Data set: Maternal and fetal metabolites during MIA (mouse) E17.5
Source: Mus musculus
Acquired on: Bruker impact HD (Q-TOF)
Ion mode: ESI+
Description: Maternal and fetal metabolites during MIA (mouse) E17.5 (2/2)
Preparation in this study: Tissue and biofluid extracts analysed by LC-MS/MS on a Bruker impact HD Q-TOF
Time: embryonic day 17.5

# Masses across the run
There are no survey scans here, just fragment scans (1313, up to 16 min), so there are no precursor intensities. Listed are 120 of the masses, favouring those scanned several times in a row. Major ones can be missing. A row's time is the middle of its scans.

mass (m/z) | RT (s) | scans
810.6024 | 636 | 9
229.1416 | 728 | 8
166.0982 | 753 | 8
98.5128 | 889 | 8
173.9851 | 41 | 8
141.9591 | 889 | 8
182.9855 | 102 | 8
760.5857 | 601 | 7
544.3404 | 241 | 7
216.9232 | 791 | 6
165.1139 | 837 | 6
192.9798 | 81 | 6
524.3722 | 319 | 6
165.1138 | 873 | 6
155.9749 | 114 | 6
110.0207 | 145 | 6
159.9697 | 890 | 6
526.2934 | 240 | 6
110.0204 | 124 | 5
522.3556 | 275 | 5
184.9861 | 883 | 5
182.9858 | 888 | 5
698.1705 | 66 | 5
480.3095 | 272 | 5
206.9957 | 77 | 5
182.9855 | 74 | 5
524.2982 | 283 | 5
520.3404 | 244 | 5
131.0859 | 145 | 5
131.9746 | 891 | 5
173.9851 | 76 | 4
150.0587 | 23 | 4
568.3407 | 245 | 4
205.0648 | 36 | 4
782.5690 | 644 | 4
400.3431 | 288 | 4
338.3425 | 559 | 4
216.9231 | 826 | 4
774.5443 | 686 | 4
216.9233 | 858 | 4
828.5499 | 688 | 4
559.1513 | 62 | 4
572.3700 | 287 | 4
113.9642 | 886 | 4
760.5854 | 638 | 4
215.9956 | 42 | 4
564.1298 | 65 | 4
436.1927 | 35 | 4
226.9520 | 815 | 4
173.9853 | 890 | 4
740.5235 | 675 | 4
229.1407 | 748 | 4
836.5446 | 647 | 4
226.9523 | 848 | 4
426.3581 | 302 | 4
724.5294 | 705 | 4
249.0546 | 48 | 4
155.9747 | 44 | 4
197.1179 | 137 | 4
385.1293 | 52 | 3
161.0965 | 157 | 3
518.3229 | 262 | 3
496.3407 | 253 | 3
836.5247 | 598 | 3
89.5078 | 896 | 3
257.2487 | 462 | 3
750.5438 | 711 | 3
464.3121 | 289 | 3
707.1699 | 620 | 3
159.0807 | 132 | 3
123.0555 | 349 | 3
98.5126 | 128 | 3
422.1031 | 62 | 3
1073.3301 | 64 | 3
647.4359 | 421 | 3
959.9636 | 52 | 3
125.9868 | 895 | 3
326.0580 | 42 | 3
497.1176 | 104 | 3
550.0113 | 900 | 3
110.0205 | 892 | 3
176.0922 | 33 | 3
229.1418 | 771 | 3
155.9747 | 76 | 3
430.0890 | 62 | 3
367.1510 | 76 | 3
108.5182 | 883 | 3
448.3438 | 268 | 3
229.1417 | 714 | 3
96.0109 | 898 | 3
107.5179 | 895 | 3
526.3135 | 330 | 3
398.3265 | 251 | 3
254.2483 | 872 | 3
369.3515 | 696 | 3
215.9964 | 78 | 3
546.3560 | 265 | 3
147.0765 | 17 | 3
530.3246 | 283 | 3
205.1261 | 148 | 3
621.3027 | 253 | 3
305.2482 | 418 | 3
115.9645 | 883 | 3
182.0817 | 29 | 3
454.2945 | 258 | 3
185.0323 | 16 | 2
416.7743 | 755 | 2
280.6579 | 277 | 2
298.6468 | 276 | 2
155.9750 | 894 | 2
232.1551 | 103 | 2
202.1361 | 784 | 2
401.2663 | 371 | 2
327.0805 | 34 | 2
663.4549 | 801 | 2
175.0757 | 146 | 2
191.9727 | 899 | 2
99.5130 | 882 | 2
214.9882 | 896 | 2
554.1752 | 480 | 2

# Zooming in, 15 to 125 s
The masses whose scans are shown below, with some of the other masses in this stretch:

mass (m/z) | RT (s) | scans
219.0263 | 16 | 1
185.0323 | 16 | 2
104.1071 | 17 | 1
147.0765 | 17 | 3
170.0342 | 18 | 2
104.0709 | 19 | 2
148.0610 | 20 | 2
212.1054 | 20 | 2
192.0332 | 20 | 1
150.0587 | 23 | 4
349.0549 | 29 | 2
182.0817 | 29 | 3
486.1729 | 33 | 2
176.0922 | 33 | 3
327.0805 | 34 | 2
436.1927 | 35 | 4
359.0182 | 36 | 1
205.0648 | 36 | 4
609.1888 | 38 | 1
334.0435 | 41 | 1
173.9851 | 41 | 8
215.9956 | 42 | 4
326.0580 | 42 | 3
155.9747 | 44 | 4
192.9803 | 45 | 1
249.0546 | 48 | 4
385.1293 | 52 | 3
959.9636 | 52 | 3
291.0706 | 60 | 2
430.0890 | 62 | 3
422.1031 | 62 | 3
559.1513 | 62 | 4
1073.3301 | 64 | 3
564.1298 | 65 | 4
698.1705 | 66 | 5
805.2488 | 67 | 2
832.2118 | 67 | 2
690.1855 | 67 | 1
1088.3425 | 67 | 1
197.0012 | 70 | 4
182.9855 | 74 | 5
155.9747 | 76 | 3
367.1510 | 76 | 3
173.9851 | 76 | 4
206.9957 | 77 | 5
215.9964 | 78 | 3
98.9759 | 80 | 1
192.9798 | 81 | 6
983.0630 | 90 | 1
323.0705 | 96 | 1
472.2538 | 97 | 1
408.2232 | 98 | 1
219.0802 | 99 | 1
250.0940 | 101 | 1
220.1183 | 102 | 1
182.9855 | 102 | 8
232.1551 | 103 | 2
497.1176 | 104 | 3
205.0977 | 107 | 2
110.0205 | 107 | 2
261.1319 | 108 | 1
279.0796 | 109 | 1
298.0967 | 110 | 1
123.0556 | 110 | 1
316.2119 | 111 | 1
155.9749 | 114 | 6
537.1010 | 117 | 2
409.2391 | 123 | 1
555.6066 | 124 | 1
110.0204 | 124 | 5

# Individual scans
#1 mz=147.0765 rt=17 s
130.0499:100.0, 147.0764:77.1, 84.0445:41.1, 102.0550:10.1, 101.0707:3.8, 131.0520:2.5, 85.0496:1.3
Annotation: [M+H]+ of C5H10N2O3: Glutamine, NC(=O)CCC(N)C(=O)O. (p = 0.91).
Ranked candidates for C5H10N2O3 [M+H]+:
Glutamine, NC(=O)CCC(N)C(=O)O (91%)
not listed (9%)
Annotated peaks:
147.0764 C5H11N2O3+ (precursor)
130.0499 C5H8NO3+ (loss of NH3)
102.0550 C4H8NO2+ (loss of CH3NO)
84.0445 C4H6NO+ (loss of CH5NO2)

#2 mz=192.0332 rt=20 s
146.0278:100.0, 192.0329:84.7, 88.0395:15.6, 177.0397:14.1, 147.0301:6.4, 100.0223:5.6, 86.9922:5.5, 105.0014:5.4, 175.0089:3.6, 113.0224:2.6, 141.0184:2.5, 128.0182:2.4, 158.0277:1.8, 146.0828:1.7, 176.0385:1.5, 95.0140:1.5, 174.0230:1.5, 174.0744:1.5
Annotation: Likely formula C6H9NO4S ([M+H]+, ion C6H10NO4S+). (p = 0.96).
Ranked candidates for C6H9NO4S [M+H]+:
2-methyl-1,3-thiazolidine-2,4-dicarboxylic acid, CC1(C(=O)O)NC(C(=O)O)CS1 (50%)
2-(carboxymethyl)-1,3-thiazolidine-4-carboxylic acid, O=C(O)CC1NC(C(=O)O)CS1 (8%)
2-methyl-1,3-thiazolidine-2,5-dicarboxylic acid, CC1(C(=O)O)NCC(C(=O)O)S1 (5%)
thiomorpholine-3,5-dicarboxylic acid, O=C(O)C1CSCC(C(=O)O)N1 (4%)
not listed (33%)
Annotated peaks:
192.0329 C6H10NO4S+ (precursor)
146.0278 C5H8NO2S+ (loss of CH2O2)
105.0014 C3H5O2S+ (loss of C3H5NO2)
100.0223 C4H6NS+ (loss of C2H4O4)
88.0395 C3H6NO2+ (loss of C3H4O2S)

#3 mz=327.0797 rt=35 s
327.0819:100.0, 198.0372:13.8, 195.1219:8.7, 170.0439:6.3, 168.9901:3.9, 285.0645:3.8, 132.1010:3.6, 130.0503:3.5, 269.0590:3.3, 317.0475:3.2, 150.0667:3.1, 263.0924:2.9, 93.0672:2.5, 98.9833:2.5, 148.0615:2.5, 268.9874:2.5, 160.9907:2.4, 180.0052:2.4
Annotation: [M+Na]+ of C11H16N2O8; probably spaglumic acid, CC(=O)NC(CC(=O)O)C(=O)NC(CCC(=O)O)C(=O)O or a near isomer. Another ion of the same compound would help confirm this. (p = 0.82).
Annotated peaks:
327.0819 C11H16N2NaO8+ (precursor)
198.0372 C6H9NNaO5+ (loss of C5H7NO3)
170.0439 C7H8NO4+ (loss of C4H8NNaO4)
148.0615 C5H10NO4+ (loss of C6H6NNaO4)
132.1010 C6H14NO2+ (loss of C5H2NNaO6)
130.0503 C5H8NO3+ (loss of C6H8NNaO5)

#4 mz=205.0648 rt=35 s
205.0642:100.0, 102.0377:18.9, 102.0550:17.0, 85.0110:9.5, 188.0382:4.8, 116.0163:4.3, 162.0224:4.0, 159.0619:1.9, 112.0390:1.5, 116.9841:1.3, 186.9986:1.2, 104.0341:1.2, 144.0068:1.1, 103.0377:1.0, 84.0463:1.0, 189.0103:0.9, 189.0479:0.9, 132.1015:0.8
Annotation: Likely formula C7H12N2O3S ([M+H]+, ion C7H13N2O3S+). (p = 0.73).
Ranked candidates for C7H12N2O3S [M+H]+:
2-[(2-methyl-1,3-thiazolidine-4-carbonyl)amino]acetic acid, CC1NC(C(=O)NCC(=O)O)CS1 (23%)
C=CSCC(N)C(=O)NCC(=O)O (in silico) (4%)
not listed (73%)
Annotated peaks:
205.0642 C7H13N2O3S+ (precursor)
188.0382 C7H10NO3S+ (loss of NH3)
162.0224 C5H8NO3S+ (loss of C2H5N)
116.0163 C4H6NOS+ (loss of C3H7NO2)
112.0390 C5H6NO2+ (loss of C2H7NOS)
104.0341 C3H6NO3+ (loss of C4H7NS)
103.0377 C4H7O3+ (loss of C3H6N2S)
102.0550 C4H8NO2+ (loss of C3H5NOS)
102.0377 C4H8NS+ (loss of C3H5NO3)
85.0110 C4H5S+ (loss of C3H8N2O3)

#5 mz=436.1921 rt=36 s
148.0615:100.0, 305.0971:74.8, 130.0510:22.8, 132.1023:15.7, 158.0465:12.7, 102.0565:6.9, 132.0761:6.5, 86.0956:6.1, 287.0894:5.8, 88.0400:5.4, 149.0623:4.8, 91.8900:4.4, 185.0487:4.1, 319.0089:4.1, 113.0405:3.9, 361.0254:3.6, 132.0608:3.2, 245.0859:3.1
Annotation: Small ions: 88.0400 C3H6NO2+, 86.0956 C5H12N+. Formula: undetermined. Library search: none.

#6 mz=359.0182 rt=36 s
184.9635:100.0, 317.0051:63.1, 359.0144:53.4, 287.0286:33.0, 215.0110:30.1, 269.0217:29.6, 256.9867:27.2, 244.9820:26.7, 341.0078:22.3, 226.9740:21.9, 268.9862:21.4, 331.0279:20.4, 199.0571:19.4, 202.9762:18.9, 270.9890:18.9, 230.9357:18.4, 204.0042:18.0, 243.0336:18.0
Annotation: Mass differences fit H2O to 341.0078, C5H8O4 to 226.9740. Formula candidates: C12H11N2O9S+ 0.19. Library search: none.

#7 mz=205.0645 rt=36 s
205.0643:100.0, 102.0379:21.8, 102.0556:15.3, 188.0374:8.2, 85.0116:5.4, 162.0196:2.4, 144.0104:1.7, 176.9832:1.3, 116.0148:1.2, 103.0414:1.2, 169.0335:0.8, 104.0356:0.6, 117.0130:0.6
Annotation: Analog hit: Cys-gly | NC(CS)C(=O)NCC(=O)O | [M+H]+ | delta +26.0157 | +C2H2. 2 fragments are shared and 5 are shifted. Likely C7H12N2O3S, observed as [M+H]+. Reads as C2H2 more (two carbons and a double bond). Treat the relationship as a lead only.
Annotated peaks:
205.0643 C7H13N2O3S+ (precursor)
188.0374 C7H10NO3S+ (loss of NH3)
144.0104 C5H6NO2S+ (loss of C2H7NO)
104.0356 C3H6NO3+ (loss of C4H7NS)
102.0556 C4H8NO2+ (loss of C3H5NOS)
102.0379 C4H8NS+ (loss of C3H5NO3)
85.0116 C4H5S+ (loss of C3H8N2O3)

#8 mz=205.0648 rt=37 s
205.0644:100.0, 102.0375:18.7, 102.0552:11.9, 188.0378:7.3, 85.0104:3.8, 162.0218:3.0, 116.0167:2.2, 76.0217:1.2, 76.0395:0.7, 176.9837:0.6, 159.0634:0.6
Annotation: Likely formula C7H12N2O3S ([M+H]+, ion C7H13N2O3S+). (p = 0.75).
Ranked candidates for C7H12N2O3S [M+H]+:
2-[(2-methyl-1,3-thiazolidine-4-carbonyl)amino]acetic acid, CC1NC(C(=O)NCC(=O)O)CS1 (24%)
C=CSCC(N)C(=O)NCC(=O)O (in silico) (4%)
not listed (72%)
Annotated peaks:
205.0644 C7H13N2O3S+ (precursor)
188.0378 C7H10NO3S+ (loss of NH3)
162.0218 C5H8NO3S+ (loss of C2H5N)
116.0167 C4H6NOS+ (loss of C3H7NO2)
102.0552 C4H8NO2+ (loss of C3H5NOS)
102.0375 C4H8NS+ (loss of C3H5NO3)
85.0104 C4H5S+ (loss of C3H8N2O3)
76.0217 C2H6NS+ (loss of C5H7NO3)

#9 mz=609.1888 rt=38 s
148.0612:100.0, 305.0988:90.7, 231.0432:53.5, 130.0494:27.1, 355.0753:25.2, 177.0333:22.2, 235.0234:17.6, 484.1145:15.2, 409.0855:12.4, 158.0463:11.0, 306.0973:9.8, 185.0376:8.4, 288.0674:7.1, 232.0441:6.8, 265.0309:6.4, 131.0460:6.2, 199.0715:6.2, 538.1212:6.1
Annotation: Appears at about the same time as scan 3, and the two masses fit one molecule, C11H16N2O8, as [M+Na]+ there and [2M+H]+ here. So this ion is probably C22H33N4O16+.
Annotated peaks:
306.0973 C15H16NO6+
305.0988 C11H17N2O8+
265.0309 C7H9N2O9+
199.0715 C8H11N2O4+
148.0612 C5H10NO4+
131.0460 C4H7N2O3+
130.0494 C5H8NO3+

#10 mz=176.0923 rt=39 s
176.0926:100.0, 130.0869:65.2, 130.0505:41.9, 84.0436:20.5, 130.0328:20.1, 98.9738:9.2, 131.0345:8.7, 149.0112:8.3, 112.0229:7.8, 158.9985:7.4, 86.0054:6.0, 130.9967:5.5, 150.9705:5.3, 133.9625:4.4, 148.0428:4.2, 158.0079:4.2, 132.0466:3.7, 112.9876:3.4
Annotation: Likely formula C7H13NO4 ([M+H]+, ion C7H14NO4+). (p = 0.98). Class: Carboxylic acids and derivatives.
Ranked candidates for C7H13NO4 [M+H]+:
Poly(gamma-ethyl L-glutamate), CCOC(=O)CCC(N)C(=O)O (43%)
not listed (57%)
Annotated peaks:
176.0926 C7H14NO4+ (precursor)
130.0869 C6H12NO2+ (loss of CH2O2)
130.0505 C5H8NO3+ (loss of C2H6O)
84.0436 C4H6NO+ (loss of C3H8O3)

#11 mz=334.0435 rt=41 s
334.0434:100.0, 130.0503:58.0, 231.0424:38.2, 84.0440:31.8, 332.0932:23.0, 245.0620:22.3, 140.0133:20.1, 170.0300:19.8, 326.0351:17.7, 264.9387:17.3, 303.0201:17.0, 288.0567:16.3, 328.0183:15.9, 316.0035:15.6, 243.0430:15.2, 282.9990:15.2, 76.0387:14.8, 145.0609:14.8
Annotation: Small ions: 130.0503 C5H8NO3+, 76.0387 C2H6NO2+. Formula candidates: C10H13N3O8P+ 0.26. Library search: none.

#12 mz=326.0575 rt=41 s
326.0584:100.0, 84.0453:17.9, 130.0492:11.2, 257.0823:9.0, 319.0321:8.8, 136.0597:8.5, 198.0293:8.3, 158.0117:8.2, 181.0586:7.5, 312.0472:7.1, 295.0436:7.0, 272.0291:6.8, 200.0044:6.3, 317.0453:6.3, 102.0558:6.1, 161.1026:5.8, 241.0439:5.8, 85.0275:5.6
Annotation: Small ions: 102.0558 C4H8NO2+, 84.0453 C4H6NO+. Commonly read as 84.0453 (glutamate or glutamine fragment), though other structures fit. Formula: undetermined. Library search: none.

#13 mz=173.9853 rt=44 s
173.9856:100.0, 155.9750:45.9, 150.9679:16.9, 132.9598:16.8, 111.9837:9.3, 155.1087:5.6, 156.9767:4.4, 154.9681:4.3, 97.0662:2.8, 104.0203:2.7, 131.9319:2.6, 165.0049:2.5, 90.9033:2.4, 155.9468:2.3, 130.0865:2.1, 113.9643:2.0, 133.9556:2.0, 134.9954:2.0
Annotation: Likely inorganic or metal-containing ion. (p = 0.80)

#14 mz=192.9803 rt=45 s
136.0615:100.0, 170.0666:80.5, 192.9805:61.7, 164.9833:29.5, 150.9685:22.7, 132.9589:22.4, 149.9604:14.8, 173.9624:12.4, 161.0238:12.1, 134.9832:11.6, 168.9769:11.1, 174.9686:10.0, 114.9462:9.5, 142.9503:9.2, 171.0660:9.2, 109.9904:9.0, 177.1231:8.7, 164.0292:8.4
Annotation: Mass differences fit H2O to 174.9686, C2H2O to 150.9685, C2H4O2 to 132.9589. Formula: undetermined. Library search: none.

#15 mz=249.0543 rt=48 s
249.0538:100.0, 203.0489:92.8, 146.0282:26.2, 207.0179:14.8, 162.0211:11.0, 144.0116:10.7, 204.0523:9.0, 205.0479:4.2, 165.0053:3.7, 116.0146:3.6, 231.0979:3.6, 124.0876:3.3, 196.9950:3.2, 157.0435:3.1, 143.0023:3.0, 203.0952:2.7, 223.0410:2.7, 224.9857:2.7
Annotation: Likely formula C8H12N2O5S ([M+H]+, ion C8H13N2O5S+). (p = 0.90).
Ranked candidates for C8H12N2O5S [M+H]+:
O=C(O)CNC(=O)C1CSCC(C(=O)O)N1 (in silico) (11%)
not listed (89%)
Annotated peaks:
249.0538 C8H13N2O5S+ (precursor)
203.0489 C7H11N2O3S+ (loss of CH2O2)
162.0211 C5H8NO3S+ (loss of C3H5NO2)
146.0282 C5H8NO2S+ (loss of C3H5NO3)
144.0116 C5H6NO2S+ (loss of C3H7NO3)

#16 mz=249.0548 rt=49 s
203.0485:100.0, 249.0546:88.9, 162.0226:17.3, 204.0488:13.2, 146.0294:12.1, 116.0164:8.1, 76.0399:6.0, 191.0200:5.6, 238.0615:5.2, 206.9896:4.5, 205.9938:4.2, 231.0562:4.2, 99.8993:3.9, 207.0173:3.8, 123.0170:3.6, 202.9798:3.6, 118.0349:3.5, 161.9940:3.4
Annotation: Likely formula C8H12N2O5S ([M+H]+, ion C8H13N2O5S+). (p = 0.86). Class: Carboxylic acids and derivatives. A better scan would help confirm this.
Ranked candidates for C8H12N2O5S [M+H]+:
O=C(O)CNC(=O)C1CSCC(C(=O)O)N1 (in silico) (10%)
not listed (90%)
Annotated peaks:
249.0546 C8H13N2O5S+ (precursor)
203.0485 C7H11N2O3S+ (loss of CH2O2)
162.0226 C5H8NO3S+ (loss of C3H5NO2)
116.0164 C4H6NOS+ (loss of C4H7NO4)
76.0399 C2H6NO2+ (loss of C6H7NO3S)

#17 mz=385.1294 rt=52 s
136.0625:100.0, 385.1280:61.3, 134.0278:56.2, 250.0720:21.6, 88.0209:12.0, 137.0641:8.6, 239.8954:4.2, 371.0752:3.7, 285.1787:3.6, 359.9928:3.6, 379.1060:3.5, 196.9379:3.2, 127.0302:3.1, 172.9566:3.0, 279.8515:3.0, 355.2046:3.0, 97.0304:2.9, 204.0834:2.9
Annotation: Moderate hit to S-adenosylhomocysteine, Nc1ncnc2c1ncn2C1OC(CSCCC(N)C(=O)O)C(O)C1O; C14H20N6O5S as [M+H]+. The formula is firmer than the structure.
Annotated peaks:
385.1280 C14H21N6O5S+ (precursor)
136.0625 C5H6N5+
134.0278 C4H8NO2S+
88.0209 C3H6NS+

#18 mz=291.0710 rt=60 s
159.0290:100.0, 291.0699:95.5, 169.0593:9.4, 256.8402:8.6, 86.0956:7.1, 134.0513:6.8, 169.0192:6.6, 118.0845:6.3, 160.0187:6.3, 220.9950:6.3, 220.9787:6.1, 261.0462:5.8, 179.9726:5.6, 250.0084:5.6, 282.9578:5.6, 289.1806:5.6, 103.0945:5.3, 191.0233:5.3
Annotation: Likely Inosine, O=c1nc[nH]c2c1ncn2C1OC(CO)C(O)C1O (C10H12N4O5, [M+Na]+). (p = 0.84) Class: Purine nucleosides. Another ion of the same compound would help confirm this.

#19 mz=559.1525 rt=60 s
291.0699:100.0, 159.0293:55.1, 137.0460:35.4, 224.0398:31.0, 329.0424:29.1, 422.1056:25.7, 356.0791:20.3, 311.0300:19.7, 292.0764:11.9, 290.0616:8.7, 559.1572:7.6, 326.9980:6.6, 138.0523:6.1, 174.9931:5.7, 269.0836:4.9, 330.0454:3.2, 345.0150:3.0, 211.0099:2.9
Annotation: Appears at about the same time as scan 18, and together they fit one molecule, C10H12N4O5, as [M+Na]+ there and [2M+Na]+ here. The ion is then C20H24N8NaO10+.
Annotated peaks:
559.1572 C20H24N8NaO10+ (precursor)
137.0460 C5H5N4O+

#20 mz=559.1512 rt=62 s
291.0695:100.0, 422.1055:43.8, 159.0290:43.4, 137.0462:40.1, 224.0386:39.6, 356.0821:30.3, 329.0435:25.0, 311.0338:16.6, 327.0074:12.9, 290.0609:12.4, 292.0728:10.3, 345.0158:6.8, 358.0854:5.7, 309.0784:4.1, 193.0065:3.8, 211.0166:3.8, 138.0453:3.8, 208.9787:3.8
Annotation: Comes out with scan 18, and together they fit one molecule, C10H12N4O5, as [M+Na]+ there and [2M+Na]+ here. So this ion is probably C20H24N8NaO10+.
Annotated peaks:
137.0462 C5H5N4O+

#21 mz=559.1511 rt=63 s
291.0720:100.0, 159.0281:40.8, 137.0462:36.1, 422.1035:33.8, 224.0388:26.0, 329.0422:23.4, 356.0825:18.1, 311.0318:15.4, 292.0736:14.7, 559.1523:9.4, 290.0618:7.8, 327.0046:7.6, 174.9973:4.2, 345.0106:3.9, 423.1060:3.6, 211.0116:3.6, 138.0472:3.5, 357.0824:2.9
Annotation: Elutes with scan 18, and the two masses fit one molecule, C10H12N4O5, as [M+Na]+ there and [2M+Na]+ here. That would make the ion C20H24N8NaO10+.
Annotated peaks:
559.1523 C20H24N8NaO10+ (precursor)
137.0462 C5H5N4O+

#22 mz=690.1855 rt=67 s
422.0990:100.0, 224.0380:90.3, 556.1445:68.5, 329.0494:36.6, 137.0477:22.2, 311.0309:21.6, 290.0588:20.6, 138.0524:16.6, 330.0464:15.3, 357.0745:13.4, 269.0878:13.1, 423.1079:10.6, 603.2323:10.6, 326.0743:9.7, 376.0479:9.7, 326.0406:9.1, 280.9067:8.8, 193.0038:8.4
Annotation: Formula candidates: C23H41NNaO19S+ 0.14. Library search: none.

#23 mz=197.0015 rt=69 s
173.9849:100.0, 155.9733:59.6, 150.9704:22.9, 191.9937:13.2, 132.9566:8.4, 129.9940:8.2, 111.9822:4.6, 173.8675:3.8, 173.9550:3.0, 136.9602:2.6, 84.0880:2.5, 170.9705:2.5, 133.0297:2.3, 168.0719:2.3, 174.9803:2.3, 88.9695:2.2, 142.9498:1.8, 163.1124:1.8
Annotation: Likely inorganic or metal-containing ion. (p = 0.80)

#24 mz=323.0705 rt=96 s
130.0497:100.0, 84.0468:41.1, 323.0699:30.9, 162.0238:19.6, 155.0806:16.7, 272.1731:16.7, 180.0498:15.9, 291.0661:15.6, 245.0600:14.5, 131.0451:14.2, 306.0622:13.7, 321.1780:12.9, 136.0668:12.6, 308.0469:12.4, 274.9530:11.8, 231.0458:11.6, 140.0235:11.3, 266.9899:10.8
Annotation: Small ions: 130.0497 C5H8NO3+. Formula: undetermined. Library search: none.

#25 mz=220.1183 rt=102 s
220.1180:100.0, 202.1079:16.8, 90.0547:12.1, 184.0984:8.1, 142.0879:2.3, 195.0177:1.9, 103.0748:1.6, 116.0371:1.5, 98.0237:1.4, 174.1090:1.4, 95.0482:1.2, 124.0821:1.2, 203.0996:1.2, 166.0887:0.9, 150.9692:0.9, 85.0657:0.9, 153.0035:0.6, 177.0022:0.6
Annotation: Neutral formula C9H17NO5 ([M+H]+); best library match pantothenic acid, SMILES CC(C)(CO)C(O)C(=O)NCCC(=O)O.
Annotated peaks:
220.1180 C9H18NO5+ (precursor)
202.1079 C9H16NO4+ (loss of H2O)
103.0748 C5H11O2+ (loss of C4H7NO3)
98.0237 C4H4NO2+
95.0482 C6H7O+
90.0547 C3H8NO2+ (loss of C6H10O3)
85.0657 C5H9O+ (loss of C4H9NO4)

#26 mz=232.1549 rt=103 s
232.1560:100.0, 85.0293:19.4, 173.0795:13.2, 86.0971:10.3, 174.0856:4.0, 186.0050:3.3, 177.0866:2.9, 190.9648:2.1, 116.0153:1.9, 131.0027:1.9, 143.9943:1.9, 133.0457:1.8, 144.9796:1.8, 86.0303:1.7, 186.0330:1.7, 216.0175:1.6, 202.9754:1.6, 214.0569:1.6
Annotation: Composition C11H22NO4+; not identified further. (p = 0.98).
Annotated peaks:
232.1560 C11H22NO4+ (precursor)
173.0795 C8H13O4+ (loss of C3H9N)
86.0971 C5H12N+ (loss of C6H10O4)
85.0293 C4H5O2+ (loss of C7H17NO2)

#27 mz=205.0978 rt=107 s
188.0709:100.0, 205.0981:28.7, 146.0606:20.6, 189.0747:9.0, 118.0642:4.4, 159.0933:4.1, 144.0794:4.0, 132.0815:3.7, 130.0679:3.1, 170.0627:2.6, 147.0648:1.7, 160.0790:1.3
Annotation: Tryptophan, C11H12N2O2, [M+H]+, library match (level 2). SMILES c1(CC(N)C(=O)O)c[nH]c2ccccc12 The isomer O=C(O)CNCc1c[nH]c2ccccc12 fits about as well.
Annotated peaks:
205.0981 C11H13N2O2+ (precursor)
188.0709 C11H10NO2+ (loss of NH3)
146.0606 C9H8NO+ (loss of C2H5NO)
132.0815 C9H10N+ (loss of C2H3NO2)
118.0642 C8H8N+ (loss of C3H5NO2)

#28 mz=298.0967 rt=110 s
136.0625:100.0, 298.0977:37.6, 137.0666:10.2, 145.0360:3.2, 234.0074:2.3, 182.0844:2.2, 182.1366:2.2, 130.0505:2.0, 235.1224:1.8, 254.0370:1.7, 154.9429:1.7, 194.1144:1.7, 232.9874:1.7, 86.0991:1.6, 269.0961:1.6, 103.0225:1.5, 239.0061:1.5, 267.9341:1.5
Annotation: 5'-methylthioadenosine, CSCC1OC(n2cnc3c(N)ncnc32)C(O)C1O or a close isomer (C11H15N5O3S, [M+H]+). (p = 0.91).
Ranked candidates for C11H15N5O3S [M+H]+:
5'-methylthioadenosine, CSCC1OC(n2cnc3c(N)ncnc32)C(O)C1O (45%)
not listed (55%)
Annotated peaks:
298.0977 C11H16N5O3S+ (precursor)
136.0625 C5H6N5+ (loss of C6H10O3S)

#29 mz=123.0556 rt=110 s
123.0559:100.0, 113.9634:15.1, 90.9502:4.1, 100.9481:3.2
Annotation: Ion formula probably C6H7N2O+.

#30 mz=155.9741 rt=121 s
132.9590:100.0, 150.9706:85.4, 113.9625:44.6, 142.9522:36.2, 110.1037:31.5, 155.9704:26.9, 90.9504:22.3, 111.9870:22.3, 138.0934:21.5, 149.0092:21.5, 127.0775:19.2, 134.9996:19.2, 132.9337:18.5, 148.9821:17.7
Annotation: Likely inorganic or metal-containing ion. (p = 0.80)

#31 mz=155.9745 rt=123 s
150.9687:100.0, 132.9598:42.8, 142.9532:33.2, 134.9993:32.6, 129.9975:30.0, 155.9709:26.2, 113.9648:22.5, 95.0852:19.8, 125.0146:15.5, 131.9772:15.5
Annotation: Likely inorganic or metal-containing ion. (p = 0.80)

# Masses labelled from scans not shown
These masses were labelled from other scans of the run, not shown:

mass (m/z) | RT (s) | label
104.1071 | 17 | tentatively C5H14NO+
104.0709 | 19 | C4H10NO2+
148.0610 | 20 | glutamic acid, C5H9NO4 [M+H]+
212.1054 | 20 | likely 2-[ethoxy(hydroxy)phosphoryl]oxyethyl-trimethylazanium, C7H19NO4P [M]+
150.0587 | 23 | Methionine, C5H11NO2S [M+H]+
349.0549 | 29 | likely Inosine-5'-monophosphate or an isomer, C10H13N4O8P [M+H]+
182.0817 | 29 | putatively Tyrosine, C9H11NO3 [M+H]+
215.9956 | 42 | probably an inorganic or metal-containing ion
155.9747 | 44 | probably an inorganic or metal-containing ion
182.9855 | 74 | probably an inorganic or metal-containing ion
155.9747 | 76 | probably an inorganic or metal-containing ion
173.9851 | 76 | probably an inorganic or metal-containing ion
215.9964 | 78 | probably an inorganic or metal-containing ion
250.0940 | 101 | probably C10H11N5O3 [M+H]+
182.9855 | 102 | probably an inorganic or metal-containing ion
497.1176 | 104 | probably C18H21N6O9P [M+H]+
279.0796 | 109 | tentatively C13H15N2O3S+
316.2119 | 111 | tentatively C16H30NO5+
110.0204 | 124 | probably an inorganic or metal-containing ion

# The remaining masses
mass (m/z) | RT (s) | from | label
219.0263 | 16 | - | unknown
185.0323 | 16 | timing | probably [M+K]+ of the molecule that gives 147.0765 (Glutamine)
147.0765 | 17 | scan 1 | Glutamine, C5H10N2O3 [M+H]+
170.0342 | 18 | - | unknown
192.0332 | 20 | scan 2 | probably C6H9NO4S [M+H]+
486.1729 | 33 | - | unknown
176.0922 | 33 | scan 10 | probably C7H13NO4 [M+H]+
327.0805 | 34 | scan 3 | likely spaglumic acid or an isomer, C11H16N2O8 [M+Na]+
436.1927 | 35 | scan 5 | unknown
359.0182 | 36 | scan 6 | unknown
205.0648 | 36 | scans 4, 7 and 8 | probably C7H12N2O3S [M+H]+
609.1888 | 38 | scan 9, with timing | probably [2M+H]+ of the molecule that gives 327.0805 (likely spaglumic acid or an isomer)
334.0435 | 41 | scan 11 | unknown
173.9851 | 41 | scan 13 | probably an inorganic or metal-containing ion
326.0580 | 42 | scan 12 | unknown
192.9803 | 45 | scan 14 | unknown
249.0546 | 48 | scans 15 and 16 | probably C8H12N2O5S [M+H]+
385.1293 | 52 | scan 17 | tentatively S-adenosylhomocysteine or an isomer, C14H20N6O5S [M+H]+
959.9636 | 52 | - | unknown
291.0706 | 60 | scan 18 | likely Inosine, C10H12N4O5 [M+Na]+
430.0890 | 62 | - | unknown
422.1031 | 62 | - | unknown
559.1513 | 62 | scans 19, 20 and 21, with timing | probably [2M+Na]+ of the molecule that gives 291.0706 (likely Inosine)
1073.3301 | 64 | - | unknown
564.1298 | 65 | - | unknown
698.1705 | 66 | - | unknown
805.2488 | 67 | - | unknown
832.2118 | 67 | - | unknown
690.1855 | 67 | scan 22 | unknown
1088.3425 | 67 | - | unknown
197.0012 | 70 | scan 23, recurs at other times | probably an inorganic or metal-containing ion (perhaps background, or a peak's tail)
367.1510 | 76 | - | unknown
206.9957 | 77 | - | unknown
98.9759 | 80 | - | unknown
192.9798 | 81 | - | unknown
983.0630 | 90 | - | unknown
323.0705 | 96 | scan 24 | unknown
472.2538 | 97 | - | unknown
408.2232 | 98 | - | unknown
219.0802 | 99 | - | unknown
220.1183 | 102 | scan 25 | putatively pantothenic acid, C9H17NO5 [M+H]+
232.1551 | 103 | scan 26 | C11H22NO4+
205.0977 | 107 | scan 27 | putatively Tryptophan or an isomer, C11H12N2O2 [M+H]+
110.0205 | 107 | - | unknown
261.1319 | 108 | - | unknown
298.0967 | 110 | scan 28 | 5'-methylthioadenosine or an isomer, C11H15N5O3S [M+H]+
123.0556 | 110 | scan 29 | tentatively C6H7N2O+
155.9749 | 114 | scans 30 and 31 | probably an inorganic or metal-containing ion
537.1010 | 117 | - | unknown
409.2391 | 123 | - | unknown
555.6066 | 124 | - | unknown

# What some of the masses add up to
- At 17 s, 2 masses probably come from one molecule, Glutamine (C5H10N2O3): 147.0765 [M+H]+ and 185.0323 [M+K]+.
- At 34 s, 2 masses probably come from one molecule, likely spaglumic acid or an isomer (C11H16N2O8): 327.0805 [M+Na]+ and 609.1888 [2M+H]+.
- At 60 s, 2 masses probably come from one molecule, likely Inosine (C10H12N4O5): 291.0706 [M+Na]+ and 559.1513 [2M+Na]+.